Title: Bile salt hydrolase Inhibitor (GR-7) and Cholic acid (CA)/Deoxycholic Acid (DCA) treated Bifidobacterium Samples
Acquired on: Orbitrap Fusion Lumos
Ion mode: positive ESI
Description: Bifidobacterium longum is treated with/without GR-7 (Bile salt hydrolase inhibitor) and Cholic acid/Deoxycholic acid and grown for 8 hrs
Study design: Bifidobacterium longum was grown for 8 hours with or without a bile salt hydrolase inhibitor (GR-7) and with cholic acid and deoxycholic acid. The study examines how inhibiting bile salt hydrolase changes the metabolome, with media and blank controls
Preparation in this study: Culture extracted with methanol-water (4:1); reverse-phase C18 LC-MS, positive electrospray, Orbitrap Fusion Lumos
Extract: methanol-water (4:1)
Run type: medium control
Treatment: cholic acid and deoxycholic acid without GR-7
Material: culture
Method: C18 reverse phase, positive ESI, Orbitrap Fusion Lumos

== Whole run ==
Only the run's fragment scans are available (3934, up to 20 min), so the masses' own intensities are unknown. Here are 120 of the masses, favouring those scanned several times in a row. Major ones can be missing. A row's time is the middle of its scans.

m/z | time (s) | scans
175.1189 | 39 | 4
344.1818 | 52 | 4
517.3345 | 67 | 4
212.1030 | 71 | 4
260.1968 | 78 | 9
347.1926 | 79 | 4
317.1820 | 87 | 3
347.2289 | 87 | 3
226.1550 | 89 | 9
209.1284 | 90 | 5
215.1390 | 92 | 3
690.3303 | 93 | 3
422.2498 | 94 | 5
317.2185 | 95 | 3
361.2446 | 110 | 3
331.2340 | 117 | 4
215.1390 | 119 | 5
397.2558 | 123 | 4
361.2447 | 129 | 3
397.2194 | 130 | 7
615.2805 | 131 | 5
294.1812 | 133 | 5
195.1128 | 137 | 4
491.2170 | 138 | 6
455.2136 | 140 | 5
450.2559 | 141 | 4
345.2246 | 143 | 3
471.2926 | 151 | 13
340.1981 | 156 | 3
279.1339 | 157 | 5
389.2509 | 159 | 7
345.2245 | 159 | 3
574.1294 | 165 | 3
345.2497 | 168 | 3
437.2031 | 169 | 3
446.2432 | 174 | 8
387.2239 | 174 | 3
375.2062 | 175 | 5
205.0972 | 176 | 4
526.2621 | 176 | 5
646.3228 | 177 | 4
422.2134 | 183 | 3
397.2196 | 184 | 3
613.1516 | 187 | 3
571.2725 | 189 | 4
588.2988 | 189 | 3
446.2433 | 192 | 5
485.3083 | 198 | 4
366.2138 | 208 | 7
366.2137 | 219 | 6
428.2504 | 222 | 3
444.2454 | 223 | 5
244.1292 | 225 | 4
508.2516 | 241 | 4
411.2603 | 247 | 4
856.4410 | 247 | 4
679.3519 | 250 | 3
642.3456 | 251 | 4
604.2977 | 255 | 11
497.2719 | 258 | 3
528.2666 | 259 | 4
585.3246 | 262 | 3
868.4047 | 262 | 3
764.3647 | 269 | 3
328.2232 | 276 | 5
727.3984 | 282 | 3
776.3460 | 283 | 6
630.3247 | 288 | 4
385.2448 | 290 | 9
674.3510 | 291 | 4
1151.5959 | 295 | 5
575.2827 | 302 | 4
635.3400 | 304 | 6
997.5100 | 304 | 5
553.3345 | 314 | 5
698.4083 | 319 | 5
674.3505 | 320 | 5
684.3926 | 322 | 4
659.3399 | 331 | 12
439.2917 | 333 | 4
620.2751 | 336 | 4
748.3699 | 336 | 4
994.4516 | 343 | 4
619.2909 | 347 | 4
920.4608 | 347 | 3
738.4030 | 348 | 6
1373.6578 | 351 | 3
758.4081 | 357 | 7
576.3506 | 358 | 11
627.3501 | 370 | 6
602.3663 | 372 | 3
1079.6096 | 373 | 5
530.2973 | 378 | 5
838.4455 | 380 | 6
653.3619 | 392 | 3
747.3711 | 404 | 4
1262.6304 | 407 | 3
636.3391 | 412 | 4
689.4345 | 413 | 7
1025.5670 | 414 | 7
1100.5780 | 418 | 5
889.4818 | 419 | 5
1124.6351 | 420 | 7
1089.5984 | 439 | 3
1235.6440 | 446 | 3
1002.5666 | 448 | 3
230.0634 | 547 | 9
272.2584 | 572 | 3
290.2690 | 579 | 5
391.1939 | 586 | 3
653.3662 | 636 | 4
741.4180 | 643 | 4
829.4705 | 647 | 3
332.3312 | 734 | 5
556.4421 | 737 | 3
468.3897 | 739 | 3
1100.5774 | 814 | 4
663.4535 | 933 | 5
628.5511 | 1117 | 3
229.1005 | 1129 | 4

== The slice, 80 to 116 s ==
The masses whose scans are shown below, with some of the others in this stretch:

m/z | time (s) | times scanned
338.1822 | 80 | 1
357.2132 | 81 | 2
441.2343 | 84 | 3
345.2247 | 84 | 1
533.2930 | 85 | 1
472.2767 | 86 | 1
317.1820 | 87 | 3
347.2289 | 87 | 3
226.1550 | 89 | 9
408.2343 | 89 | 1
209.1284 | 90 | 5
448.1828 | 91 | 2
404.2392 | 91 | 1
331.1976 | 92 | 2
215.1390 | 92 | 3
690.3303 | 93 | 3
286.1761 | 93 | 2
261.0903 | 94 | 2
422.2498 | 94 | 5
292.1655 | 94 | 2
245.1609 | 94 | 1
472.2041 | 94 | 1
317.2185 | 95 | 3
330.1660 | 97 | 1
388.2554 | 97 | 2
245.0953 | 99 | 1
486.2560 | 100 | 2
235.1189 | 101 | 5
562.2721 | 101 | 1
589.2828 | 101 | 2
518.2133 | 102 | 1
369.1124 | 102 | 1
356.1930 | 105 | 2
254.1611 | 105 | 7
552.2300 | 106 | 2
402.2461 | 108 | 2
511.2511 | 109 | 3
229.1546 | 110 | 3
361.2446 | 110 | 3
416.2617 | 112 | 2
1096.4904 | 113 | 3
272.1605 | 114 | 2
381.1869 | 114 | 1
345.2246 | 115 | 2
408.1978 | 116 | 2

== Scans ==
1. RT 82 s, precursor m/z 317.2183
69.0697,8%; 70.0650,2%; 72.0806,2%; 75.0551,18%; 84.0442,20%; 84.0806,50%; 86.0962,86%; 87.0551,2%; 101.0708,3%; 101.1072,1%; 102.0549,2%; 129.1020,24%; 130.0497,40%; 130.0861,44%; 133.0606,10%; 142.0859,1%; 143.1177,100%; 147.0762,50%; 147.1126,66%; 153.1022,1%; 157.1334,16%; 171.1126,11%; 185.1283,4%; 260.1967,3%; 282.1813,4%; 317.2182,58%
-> Tentatively glycylisoleucyllysine, CCC(C)C(NC(=O)CN)C(=O)NC(CCCCN)C(=O)O or a related isomer (C14H28N4O4, [M+H]+). Estimated probability 0.51. Class: Polypeptides.
Peaks: 317.2182 C14H29N4O4+ precursor | 185.1283 C9H17N2O2+ | 171.1126 C8H15N2O2+ | 157.1334 C8H17N2O+ | 147.1126 C6H15N2O2+ | 147.0762 C5H11N2O3+ | 143.1177 C7H15N2O+ | 133.0606 C4H9N2O3+ | 130.0861 C6H12NO2+ | 130.0497 C5H8NO3+ | 129.1020 C6H13N2O+ | 86.0962 C5H12N+ | 84.0806 C5H10N+ | 84.0442 C4H6NO+ | 75.0551 C2H7N2O+ | 69.0697 C5H9+
Structure candidates for C14H28N4O4 [M+H]+, most likely first: glycylisoleucyllysine, CCC(C)C(NC(=O)CN)C(=O)NC(CCCCN)C(=O)O: 0.09 | glycylleucyllysine, CC(C)CC(NC(=O)CN)C(=O)NC(CCCCN)C(=O)O: 0.04 | something else: 0.87

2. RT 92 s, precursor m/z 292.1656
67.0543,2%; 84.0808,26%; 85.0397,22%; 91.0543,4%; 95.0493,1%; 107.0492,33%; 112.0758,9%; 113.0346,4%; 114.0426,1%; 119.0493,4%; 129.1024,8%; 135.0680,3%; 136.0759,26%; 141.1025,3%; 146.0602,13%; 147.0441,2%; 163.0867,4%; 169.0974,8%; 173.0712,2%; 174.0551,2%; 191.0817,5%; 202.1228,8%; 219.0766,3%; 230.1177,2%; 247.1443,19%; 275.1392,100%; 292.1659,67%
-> Composition C15H22N3O3+; not identified further. Estimated probability 0.99. Class: Carboxylic acids and derivatives.
Peaks: 292.1659 C15H22N3O3+ precursor | 275.1392 C15H19N2O3+ (loss of NH3) | 247.1443 C14H19N2O2+ (loss of CH3NO) | 202.1228 C13H16NO+ (loss of C2H6N2O2) | 191.0817 C10H11N2O2+ | 169.0974 C8H13N2O2+ | 163.0867 C9H11N2O+ | 146.0602 C9H8NO+ | 136.0759 C8H10NO+ | 129.1024 C6H13N2O+ | 119.0493 C8H7O+ | 112.0758 C6H10NO+ | 107.0492 C7H7O+ | 91.0543 C7H7+ | 85.0397 C3H5N2O+ | 84.0808 C5H10N+

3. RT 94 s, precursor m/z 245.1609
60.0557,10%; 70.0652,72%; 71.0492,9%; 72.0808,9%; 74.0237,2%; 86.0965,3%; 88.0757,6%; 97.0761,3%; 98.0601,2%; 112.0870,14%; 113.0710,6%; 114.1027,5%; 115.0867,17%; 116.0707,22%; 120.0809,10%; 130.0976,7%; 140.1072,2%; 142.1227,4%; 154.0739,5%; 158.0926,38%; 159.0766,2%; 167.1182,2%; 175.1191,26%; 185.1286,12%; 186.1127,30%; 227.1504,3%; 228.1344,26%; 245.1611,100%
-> Putatively C4:0 N-Acyl Arginine (C10H20N4O3, [M+H]+): CCCC(=O)NC(CCCN=C(N)N)C(=O)O.
Peaks: 245.1611 C10H21N4O3+ precursor | 228.1344 C10H18N3O3+ (loss of NH3) | 227.1504 C10H19N4O2+ (loss of H2O) | 186.1127 C9H16NO3+ (piece *CCCC(NC(=O)CCC)C(=O)O) | 185.1286 C9H17N2O2+ (loss of CH4N2O) | 175.1191 C6H15N4O2+ (piece *NC(CCCN=C(N)N)C(=O)O) | 167.1182 C9H15N2O+ (loss of CH6N2O2) | 159.0766 C6H11N2O3+ (loss of C4H10N2) | 158.0926 C6H12N3O2+ (piece *C(CCCN=C(N)N)C(=O)O) | 142.1227 C8H16NO+ | 140.1072 C8H14NO+ | 130.0976 C5H12N3O+ | 120.0809 C8H10N+ | 116.0707 C5H10NO2+ | 115.0867 C5H11N2O+ | 114.1027 C5H12N3+ | 113.0710 C5H9N2O+ | 112.0870 C5H10N3+ | 97.0761 C5H9N2+ | 88.0757 C4H10NO+ (piece *NC(=O)CCC) | 72.0808 C4H10N+ | 71.0492 C4H7O+ (piece *C(=O)CCC) | 70.0652 C4H8N+

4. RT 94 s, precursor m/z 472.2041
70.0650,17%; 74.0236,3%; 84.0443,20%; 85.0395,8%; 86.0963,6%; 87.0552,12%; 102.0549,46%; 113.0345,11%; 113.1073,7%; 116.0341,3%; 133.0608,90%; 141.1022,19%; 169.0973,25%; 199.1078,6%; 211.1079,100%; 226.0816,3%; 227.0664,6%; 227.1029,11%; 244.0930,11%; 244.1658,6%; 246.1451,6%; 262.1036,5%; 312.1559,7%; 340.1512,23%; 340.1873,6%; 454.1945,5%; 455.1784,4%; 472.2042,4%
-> Likely formula C19H29N5O9 ([M+H]+, ion C19H30N5O9+). Estimated probability 0.93.
Peaks: 472.2042 C19H30N5O9+ precursor | 340.1873 C16H26N3O5+ | 312.1559 C14H22N3O5+ | 262.1036 C9H16N3O6+ | 246.1451 C10H20N3O4+ | 244.1658 C11H22N3O3+ | 244.0930 C9H14N3O5+ | 227.1029 C10H15N2O4+ | 227.0664 C9H11N2O5+ | 211.1079 C10H15N2O3+ | 199.1078 C9H15N2O3+ | 169.0973 C8H13N2O2+ | 141.1022 C7H13N2O+ | 133.0608 C4H9N2O3+ | 113.1073 C6H13N2+ | 113.0345 C4H5N2O2+ | 102.0549 C4H8NO2+ | 87.0552 C3H7N2O+ | 86.0963 C5H12N+ | 85.0395 C3H5N2O+ | 84.0443 C4H6NO+ | 70.0650 C4H8N+

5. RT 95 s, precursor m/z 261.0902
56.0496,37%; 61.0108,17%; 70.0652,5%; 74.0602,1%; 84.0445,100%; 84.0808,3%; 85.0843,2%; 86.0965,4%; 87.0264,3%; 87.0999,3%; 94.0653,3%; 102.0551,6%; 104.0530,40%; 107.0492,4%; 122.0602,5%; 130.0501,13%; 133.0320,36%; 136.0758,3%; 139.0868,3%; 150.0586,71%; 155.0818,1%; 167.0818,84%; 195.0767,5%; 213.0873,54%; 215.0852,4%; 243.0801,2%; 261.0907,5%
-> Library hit: PyroGlu-Met; C10H16N2O4S; [M+H]+; OC(=O)C(CCSC)NC(=O)C1CCC(=O)N1. Isomers are not excluded.
Peaks: 261.0907 C10H17N2O4S+ precursor | 243.0801 C10H15N2O3S+ (loss of H2O) | 215.0852 C9H15N2O2S+ (loss of CH2O2) | 213.0873 C9H13N2O4+ (loss of CH4S) | 195.0767 C9H11N2O3+ | 167.0818 C8H11N2O2+ (loss of C2H6O2S) | 150.0586 C5H12NO2S+ (piece *NC(CCSC)C(=O)O) | 139.0868 C7H11N2O+ | 133.0320 C5H9O2S+ (piece *C(CCSC)C(=O)O) | 130.0501 C5H8NO3+ | 122.0602 C7H8NO+ | 104.0530 C4H10NS+ | 102.0551 C4H8NO2+ | 94.0653 C6H8N+ | 86.0965 C5H12N+ | 84.0808 C5H10N+ | 84.0445 C4H6NO+ (piece *C1CCC(=O)N1)

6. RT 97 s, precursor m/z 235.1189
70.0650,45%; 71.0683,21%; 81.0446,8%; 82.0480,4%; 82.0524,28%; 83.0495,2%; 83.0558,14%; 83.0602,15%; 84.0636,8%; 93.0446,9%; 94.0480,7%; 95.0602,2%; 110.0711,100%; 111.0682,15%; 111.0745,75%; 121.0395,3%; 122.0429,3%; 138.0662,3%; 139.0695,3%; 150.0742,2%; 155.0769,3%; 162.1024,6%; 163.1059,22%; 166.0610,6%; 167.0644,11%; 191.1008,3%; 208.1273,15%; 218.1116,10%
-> Likely Cyclo(his-pro), O=C1C(Cc2cnc[nH]2)N=C(O)C2CCCN12 (C11H14N4O2, [M+H]+). Estimated probability 0.83. Class: Carboxylic acids and derivatives.
Peaks: 166.0610 C7H8N3O2+ (loss of C4H7N) | 162.1024 C9H12N3+ (loss of C2H3NO2) | 110.0711 C5H8N3+ histidine immonium | 93.0446 C5H5N2+ | 83.0602 C4H7N2+ (piece *Cc1cnc[nH]1) | 81.0446 C4H5N2+ (piece *Cc1cnc[nH]1) | 70.0650 C4H8N+ pyrrolinium (proline/pyrrolidine immonium)
Structure candidates for C11H14N4O2 [M+H]+, most likely first: Cyclo(his-pro), O=C1C(Cc2cnc[nH]2)N=C(O)C2CCCN12: 0.83 | something else: 0.17

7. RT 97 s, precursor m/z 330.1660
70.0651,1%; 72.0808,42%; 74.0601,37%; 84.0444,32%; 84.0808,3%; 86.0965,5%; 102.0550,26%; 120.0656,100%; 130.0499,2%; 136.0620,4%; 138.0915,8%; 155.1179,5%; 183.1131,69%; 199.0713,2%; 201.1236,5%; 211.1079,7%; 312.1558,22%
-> Composition C14H24N3O6+; not identified further. Estimated probability 1.00.
Peaks: 312.1558 C14H22N3O5+ (loss of H2O) | 211.1079 C10H15N2O3+ | 201.1236 C9H17N2O3+ | 183.1131 C9H15N2O2+ | 155.1179 C8H15N2O+ | 138.0915 C8H12NO+ | 120.0656 C4H10NO3+ | 102.0550 C4H8NO2+ | 86.0965 C5H12N+ | 84.0444 C4H6NO+ | 74.0601 C3H8NO+ | 72.0808 C4H10N+

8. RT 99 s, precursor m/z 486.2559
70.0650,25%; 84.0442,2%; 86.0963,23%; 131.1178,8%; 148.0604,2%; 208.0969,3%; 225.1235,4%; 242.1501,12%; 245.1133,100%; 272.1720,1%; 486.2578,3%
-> Composition C21H36N5O8+; not identified further. Estimated probability 1.00.
Peaks: 486.2578 C21H36N5O8+ precursor | 245.1133 C10H17N2O5+ | 242.1501 C11H20N3O3+ | 225.1235 C11H17N2O3+ | 131.1178 C6H15N2O+ | 86.0963 C5H12N+ | 70.0650 C4H8N+

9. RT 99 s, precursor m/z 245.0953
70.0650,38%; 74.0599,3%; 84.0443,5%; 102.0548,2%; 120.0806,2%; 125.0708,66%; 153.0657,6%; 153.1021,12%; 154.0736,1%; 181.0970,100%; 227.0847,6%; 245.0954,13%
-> Likely formula C10H16N2O3S ([M+H]+, ion C10H17N2O3S+). Estimated probability 0.96.
Peaks: 245.0954 C10H17N2O3S+ precursor | 227.0847 C10H15N2O2S+ (loss of H2O) | 181.0970 C9H13N2O2+ (loss of CH4OS) | 153.1021 C8H13N2O+ (loss of C2H4O2S) | 153.0657 C7H9N2O2+ (loss of C3H8OS) | 125.0708 C6H9N2O+ | 84.0443 C4H6NO+ | 70.0650 C4H8N+
Structure candidates for C10H16N2O3S [M+H]+, most likely first: Cyclo(L-Pro-OMet), C[S+]([O-])CCC1NC(=O)C2CCCN2C1=O: 0.49 | something else: 0.51

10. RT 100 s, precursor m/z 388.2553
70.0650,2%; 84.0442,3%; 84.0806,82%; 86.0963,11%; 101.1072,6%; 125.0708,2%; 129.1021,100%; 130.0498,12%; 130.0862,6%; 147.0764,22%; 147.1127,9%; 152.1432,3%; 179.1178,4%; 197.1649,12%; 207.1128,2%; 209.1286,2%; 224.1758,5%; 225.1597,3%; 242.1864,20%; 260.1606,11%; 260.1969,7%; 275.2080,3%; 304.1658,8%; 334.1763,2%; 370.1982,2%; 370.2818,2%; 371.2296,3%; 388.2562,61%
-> Likely formula C17H33N5O5 ([M+H]+, ion C17H34N5O5+). Estimated probability 0.99. Class: Polypeptides.
Peaks: 388.2562 C17H34N5O5+ precursor | 260.1969 C12H26N3O3+ | 260.1606 C11H22N3O4+ | 242.1864 C12H24N3O2+ | 224.1758 C12H22N3O+ | 197.1649 C11H21N2O+ | 179.1178 C10H15N2O+ | 147.1127 C6H15N2O2+ | 147.0764 C5H11N2O3+ | 130.0862 C6H12NO2+ | 130.0498 C5H8NO3+ | 129.1021 C6H13N2O+ | 101.1072 C5H13N2+ | 86.0963 C5H12N+ | 84.0806 C5H10N+
Structure candidates for C17H33N5O5 [M+H]+, most likely first: Lys-Leu-Gln, CC(C)CC(NC(=O)C(N)CCCCN)C(=O)NC(CCC(N)=O)C(=O)O: 0.14 | Lys-Ile-Gln, CCC(C)C(NC(=O)C(N)CCCCN)C(=O)NC(CCC(N)=O)C(=O)O: 0.04 | something else: 0.82

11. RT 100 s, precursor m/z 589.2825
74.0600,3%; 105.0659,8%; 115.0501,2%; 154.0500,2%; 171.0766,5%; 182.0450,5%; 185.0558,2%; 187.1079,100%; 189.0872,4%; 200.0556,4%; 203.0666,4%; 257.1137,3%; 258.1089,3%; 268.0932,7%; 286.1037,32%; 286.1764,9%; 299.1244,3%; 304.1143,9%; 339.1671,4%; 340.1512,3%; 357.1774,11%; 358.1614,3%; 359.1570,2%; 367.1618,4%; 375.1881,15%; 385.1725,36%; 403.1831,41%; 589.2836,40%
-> Likely formula C24H40N6O11 ([M+H]+, ion C24H41N6O11+). Estimated probability 0.93.
Peaks: 589.2836 C24H41N6O11+ precursor | 385.1725 C16H25N4O7+ | 375.1881 C15H27N4O7+ | 367.1618 C16H23N4O6+ | 357.1774 C15H25N4O6+ | 304.1143 C11H18N3O7+ | 286.1764 C13H24N3O4+ | 286.1037 C11H16N3O6+ | 268.0932 C11H14N3O5+ | 189.0872 C7H13N2O4+ | 187.1079 C8H15N2O3+ | 182.0450 C8H8NO4+ | 171.0766 C7H11N2O3+ | 105.0659 C3H9N2O2+
Structure candidates for C24H40N6O11 [M+H]+, most likely first: CC(NC(=O)C1CCCN1C(=O)C(NC(=O)C(NC(=O)C(CC(=O)O)NC(=O)C(N)CO)C(C)O)C(C)C)C(=O)O (in silico): 0.11 | something else: 0.89

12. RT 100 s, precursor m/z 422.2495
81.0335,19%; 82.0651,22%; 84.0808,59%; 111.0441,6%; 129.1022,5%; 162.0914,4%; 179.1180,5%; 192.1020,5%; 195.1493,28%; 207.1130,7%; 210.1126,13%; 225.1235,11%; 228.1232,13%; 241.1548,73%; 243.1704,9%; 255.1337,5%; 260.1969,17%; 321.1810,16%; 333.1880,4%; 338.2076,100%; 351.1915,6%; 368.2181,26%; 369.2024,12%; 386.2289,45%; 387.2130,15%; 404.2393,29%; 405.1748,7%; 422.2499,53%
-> Likely formula C18H35N3O8 ([M+H]+, ion C18H36N3O8+). Estimated probability 0.95. Class: Carboxylic acids and derivatives.
Peaks: 422.2499 C18H36N3O8+ precursor | 404.2393 C18H34N3O7+ (loss of H2O) | 387.2130 C18H31N2O7+ (loss of H2O + NH3) | 386.2289 C18H32N3O6+ (loss of 2 H2O) | 369.2024 C18H29N2O6+ (loss of 2 H2O + NH3) | 368.2181 C18H30N3O5+ (loss of 3 H2O) | 351.1915 C18H27N2O5+ | 338.2076 C17H28N3O4+ | 321.1810 C17H25N2O4+ | 260.1969 C12H26N3O3+ | 243.1704 C12H23N2O3+ | 241.1548 C12H21N2O3+ | 228.1232 C11H18NO4+ | 225.1235 C11H17N2O3+ | 210.1126 C11H16NO3+ | 207.1130 C11H15N2O2+ | 195.1493 C11H19N2O+ | 192.1020 C11H14NO2+ | 179.1180 C10H15N2O+ | 162.0914 C10H12NO+ | 129.1022 C6H13N2O+ | 111.0441 C6H7O2+ | 84.0808 C5H10N+ | 82.0651 C5H8N+ | 81.0335 C5H5O+

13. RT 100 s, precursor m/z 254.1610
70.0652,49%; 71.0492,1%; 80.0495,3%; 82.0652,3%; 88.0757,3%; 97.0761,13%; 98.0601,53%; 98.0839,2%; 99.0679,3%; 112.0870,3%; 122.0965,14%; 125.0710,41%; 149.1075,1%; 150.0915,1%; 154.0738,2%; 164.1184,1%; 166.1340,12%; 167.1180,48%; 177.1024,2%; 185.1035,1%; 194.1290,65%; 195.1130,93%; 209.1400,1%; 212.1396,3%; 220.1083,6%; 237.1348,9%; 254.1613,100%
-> Composition C11H20N5O2+; not identified further. Estimated probability 1.00. Class: Carboxylic acids and derivatives.
Peaks: 254.1613 C11H20N5O2+ precursor | 237.1348 C11H17N4O2+ (loss of NH3) | 195.1130 C10H15N2O2+ (loss of CH5N3) | 194.1290 C10H16N3O+ (loss of CH4N2O) | 167.1180 C9H15N2O+ (loss of C2H5N3O) | 166.1340 C9H16N3+ (loss of C2H4N2O2) | 125.0710 C6H9N2O+ | 122.0965 C8H12N+ | 98.0601 C5H8NO+ | 97.0761 C5H9N2+ | 70.0652 C4H8N+

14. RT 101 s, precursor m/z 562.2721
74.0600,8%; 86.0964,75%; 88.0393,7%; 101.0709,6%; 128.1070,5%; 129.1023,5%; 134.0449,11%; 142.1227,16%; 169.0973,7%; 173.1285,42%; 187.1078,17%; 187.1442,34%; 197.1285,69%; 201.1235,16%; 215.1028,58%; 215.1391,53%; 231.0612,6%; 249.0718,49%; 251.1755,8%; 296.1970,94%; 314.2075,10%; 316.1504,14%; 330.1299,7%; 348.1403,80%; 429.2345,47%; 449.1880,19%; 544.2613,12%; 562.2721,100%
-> Likely formula C23H39N5O11 ([M+H]+, ion C23H40N5O11+). Estimated probability 0.99. Class: Carboxylic acids and derivatives.
Peaks: 562.2721 C23H40N5O11+ precursor | 544.2613 C23H38N5O10+ (loss of H2O) | 449.1880 C17H29N4O10+ | 429.2345 C19H33N4O7+ | 348.1403 C13H22N3O8+ | 330.1299 C13H20N3O7+ | 316.1504 C13H22N3O6+ | 314.2075 C15H28N3O4+ | 296.1970 C15H26N3O3+ | 251.1755 C14H23N2O2+ | 249.0718 C8H13N2O7+ | 231.0612 C8H11N2O6+ | 215.1391 C10H19N2O3+ | 215.1028 C9H15N2O4+ | 201.1235 C9H17N2O3+ | 197.1285 C10H17N2O2+ | 187.1442 C9H19N2O2+ | 187.1078 C8H15N2O3+ | 173.1285 C8H17N2O2+ | 169.0973 C8H13N2O2+ | 142.1227 C8H16NO+ | 134.0449 C4H8NO4+ | 129.1023 C6H13N2O+ | 128.1070 C7H14NO+ | 101.0709 C4H9N2O+ | 88.0393 C3H6NO2+ | 86.0964 C5H12N+ | 74.0600 C3H8NO+

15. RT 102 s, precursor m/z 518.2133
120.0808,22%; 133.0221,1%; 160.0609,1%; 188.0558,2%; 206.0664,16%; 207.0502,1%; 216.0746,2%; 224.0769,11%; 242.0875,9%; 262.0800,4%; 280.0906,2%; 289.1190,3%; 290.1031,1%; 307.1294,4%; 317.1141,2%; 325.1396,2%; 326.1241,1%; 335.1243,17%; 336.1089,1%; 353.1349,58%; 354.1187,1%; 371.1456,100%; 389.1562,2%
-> Fragments with one fitting formula: 120.0808 C8H10N+. Commonly read as 120.0808 (phenylalanine immonium), though other structures fit. Candidate ion formulas, none certain: C25H32N3O9+ 0.37.

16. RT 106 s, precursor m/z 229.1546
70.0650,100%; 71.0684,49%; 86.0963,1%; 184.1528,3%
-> Composition C11H21N2O3+; not identified further. Estimated probability 0.99. Class: Carboxylic acids and derivatives. Possibly formed in the source.
Peaks: 70.0650 C4H8N+

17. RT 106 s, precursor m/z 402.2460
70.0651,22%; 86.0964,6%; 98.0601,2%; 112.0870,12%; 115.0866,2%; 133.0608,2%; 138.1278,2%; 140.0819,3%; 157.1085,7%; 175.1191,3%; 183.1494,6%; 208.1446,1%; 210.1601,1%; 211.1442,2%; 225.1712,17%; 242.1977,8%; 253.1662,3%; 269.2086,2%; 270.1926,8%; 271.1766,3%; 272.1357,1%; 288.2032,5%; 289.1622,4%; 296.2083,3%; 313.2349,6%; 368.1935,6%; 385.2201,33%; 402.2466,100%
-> Likely formula C16H31N7O5 ([M+H]+, ion C16H32N7O5+). Estimated probability 0.99. Class: Polypeptides.
Peaks: 402.2466 C16H32N7O5+ precursor | 385.2201 C16H29N6O5+ (loss of NH3) | 313.2349 C14H29N6O2+ (loss of C2H3NO3) | 296.2083 C14H26N5O2+ | 289.1622 C10H21N6O4+ | 288.2032 C12H26N5O3+ | 272.1357 C10H18N5O4+ | 271.1766 C12H23N4O3+ | 270.1926 C12H24N5O2+ | 269.2086 C12H25N6O+ | 253.1662 C12H21N4O2+ | 242.1977 C11H24N5O+ | 225.1712 C11H21N4O+ | 211.1442 C11H19N2O2+ | 210.1601 C11H20N3O+ | 208.1446 C11H18N3O+ | 183.1494 C10H19N2O+ | 175.1191 C6H15N4O2+ | 157.1085 C6H13N4O+ | 140.0819 C6H10N3O+ | 138.1278 C9H16N+ | 133.0608 C4H9N2O3+ | 115.0866 C5H11N2O+ | 112.0870 C5H10N3+ | 98.0601 C5H8NO+ | 86.0964 C5H12N+ | 70.0651 C4H8N+

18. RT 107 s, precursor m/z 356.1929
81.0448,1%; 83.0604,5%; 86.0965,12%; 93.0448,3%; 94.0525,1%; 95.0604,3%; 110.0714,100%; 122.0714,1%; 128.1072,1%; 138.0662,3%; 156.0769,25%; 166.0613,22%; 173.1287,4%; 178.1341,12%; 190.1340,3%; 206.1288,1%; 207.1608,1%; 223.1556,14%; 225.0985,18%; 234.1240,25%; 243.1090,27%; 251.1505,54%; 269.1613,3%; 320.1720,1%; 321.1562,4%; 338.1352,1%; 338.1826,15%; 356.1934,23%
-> Tentatively CC(C)CC(N)C(=O)NC(Cc1cnc[nH]1)C(=O)NC(CO)C(=O)O or a related isomer (C15H25N5O5, [M+H]+). Estimated probability 0.52. Class: Polypeptides.
Peaks: 356.1934 C15H26N5O5+ precursor | 338.1826 C15H24N5O4+ (loss of H2O) | 251.1505 C12H19N4O2+ | 243.1090 C9H15N4O4+ | 234.1240 C12H16N3O2+ | 225.0985 C9H13N4O3+ | 223.1556 C11H19N4O+ | 178.1341 C10H16N3+ | 173.1287 C8H17N2O2+ | 166.0613 C7H8N3O2+ | 156.0769 C6H10N3O2+ | 110.0714 C5H8N3+ | 86.0965 C5H12N+ | 83.0604 C4H7N2+
Structure candidates for C15H25N5O5 [M+H]+, most likely first: CC(C)CC(N)C(=O)NC(Cc1cnc[nH]1)C(=O)NC(CO)C(=O)O: 0.24 | something else: 0.76

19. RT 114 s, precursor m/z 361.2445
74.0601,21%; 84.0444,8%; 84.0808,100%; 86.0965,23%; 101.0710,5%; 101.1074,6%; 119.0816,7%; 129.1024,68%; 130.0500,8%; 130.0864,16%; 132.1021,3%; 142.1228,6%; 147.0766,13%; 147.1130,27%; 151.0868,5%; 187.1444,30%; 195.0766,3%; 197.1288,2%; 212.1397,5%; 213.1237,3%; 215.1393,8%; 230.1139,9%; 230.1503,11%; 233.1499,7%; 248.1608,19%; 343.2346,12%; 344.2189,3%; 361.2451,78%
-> Likely formula C16H32N4O5 ([M+H]+, ion C16H33N4O5+). Estimated probability 0.93. Class: Polypeptides. A better scan would help confirm this.
Peaks: 361.2451 C16H33N4O5+ precursor | 343.2346 C16H31N4O4+ (loss of H2O) | 248.1608 C10H22N3O4+ | 233.1499 C10H21N2O4+ | 230.1503 C10H20N3O3+ | 230.1139 C9H16N3O4+ | 215.1393 C10H19N2O3+ | 212.1397 C10H18N3O2+ | 187.1444 C9H19N2O2+ | 151.0868 C8H11N2O+ | 147.1130 C6H15N2O2+ | 147.0766 C5H11N2O3+ | 142.1228 C8H16NO+ | 130.0864 C6H12NO2+ | 130.0500 C5H8NO3+ | 129.1024 C6H13N2O+ | 119.0816 C4H11N2O2+ | 101.1074 C5H13N2+ | 101.0710 C4H9N2O+ | 86.0965 C5H12N+ | 84.0808 C5H10N+ | 84.0444 C4H6NO+ | 74.0601 C3H8NO+
Structure candidates for C16H32N4O5 [M+H]+, most likely first: isoleucylthreonyllysine, CCC(C)C(N)C(=O)NC(C(=O)NC(CCCCN)C(=O)O)C(C)O: 0.42 | leucylthreonyllysine, CC(C)CC(N)C(=O)NC(C(=O)NC(CCCCN)C(=O)O)C(C)O: 0.05 | something else: 0.53

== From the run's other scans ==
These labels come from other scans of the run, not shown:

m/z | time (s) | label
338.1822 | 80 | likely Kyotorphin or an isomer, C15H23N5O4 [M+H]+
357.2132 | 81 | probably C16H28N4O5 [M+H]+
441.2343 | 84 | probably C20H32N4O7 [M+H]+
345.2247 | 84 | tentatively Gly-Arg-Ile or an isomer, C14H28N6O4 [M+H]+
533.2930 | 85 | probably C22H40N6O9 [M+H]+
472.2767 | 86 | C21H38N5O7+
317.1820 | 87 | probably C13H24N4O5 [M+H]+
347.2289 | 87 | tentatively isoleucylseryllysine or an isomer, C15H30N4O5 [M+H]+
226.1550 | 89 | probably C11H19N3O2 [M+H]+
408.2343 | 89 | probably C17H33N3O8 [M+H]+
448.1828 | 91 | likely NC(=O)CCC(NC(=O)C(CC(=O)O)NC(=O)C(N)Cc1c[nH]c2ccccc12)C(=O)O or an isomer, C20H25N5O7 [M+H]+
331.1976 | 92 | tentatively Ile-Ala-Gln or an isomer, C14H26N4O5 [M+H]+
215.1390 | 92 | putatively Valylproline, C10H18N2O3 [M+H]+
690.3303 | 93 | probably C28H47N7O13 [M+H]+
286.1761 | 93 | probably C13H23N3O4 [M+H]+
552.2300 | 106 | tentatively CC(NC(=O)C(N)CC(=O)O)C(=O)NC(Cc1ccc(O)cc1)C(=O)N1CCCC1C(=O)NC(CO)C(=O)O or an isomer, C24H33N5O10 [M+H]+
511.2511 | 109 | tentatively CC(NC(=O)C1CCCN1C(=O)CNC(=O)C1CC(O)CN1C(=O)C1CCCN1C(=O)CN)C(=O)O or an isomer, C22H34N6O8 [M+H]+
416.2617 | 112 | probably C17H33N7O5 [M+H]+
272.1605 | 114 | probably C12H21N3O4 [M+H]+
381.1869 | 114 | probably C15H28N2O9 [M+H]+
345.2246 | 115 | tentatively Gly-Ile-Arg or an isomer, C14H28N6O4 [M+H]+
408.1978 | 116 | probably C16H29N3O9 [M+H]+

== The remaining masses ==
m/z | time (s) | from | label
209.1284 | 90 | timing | probably [M+H-NH3]+ of the molecule that gives 226.1550 (C11H19N3O2)
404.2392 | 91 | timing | probably [M+H-H2O]+ of the molecule that gives 422.2498 (C18H35N3O8)
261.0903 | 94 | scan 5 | putatively PyroGlu-Met, C10H16N2O4S [M+H]+
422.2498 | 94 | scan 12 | probably C18H35N3O8 [M+H]+
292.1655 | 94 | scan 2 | C15H22N3O3+
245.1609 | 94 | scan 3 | putatively C4:0 N-Acyl Arginine, C10H20N4O3 [M+H]+
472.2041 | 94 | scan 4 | probably C19H29N5O9 [M+H]+
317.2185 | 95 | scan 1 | tentatively glycylisoleucyllysine or an isomer, C14H28N4O4 [M+H]+
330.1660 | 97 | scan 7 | C14H24N3O6+
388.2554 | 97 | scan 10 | probably C17H33N5O5 [M+H]+
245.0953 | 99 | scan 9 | probably C10H16N2O3S [M+H]+
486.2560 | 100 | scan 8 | C21H36N5O8+
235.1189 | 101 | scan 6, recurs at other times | likely Cyclo(his-pro), C11H14N4O2 [M+H]+ (perhaps background, or a peak's tail)
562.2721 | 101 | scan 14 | probably C23H39N5O11 [M+H]+
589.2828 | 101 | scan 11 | probably C24H40N6O11 [M+H]+
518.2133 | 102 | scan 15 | not assigned
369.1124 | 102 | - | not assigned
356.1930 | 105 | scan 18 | tentatively CC(C)CC(N)C(=O)NC(Cc1cnc[nH]1)C(=O)NC(CO)C(=O)O or an isomer, C15H25N5O5 [M+H]+
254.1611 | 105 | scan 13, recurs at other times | C11H20N5O2+ (perhaps background, or a peak's tail)
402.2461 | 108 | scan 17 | probably C16H31N7O5 [M+H]+
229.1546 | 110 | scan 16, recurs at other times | C11H21N2O3+ (perhaps background, or a peak's tail)
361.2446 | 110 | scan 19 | probably C16H32N4O5 [M+H]+
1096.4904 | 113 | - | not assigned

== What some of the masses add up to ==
- At 89 s, 2 masses probably come from one molecule, C11H19N3O2: 226.1550 [M+H]+ and 209.1284 [M+H-NH3]+.
- At 94 s, 2 masses probably come from one molecule, C18H35N3O8: 422.2498 [M+H]+ and 404.2392 [M+H-H2O]+.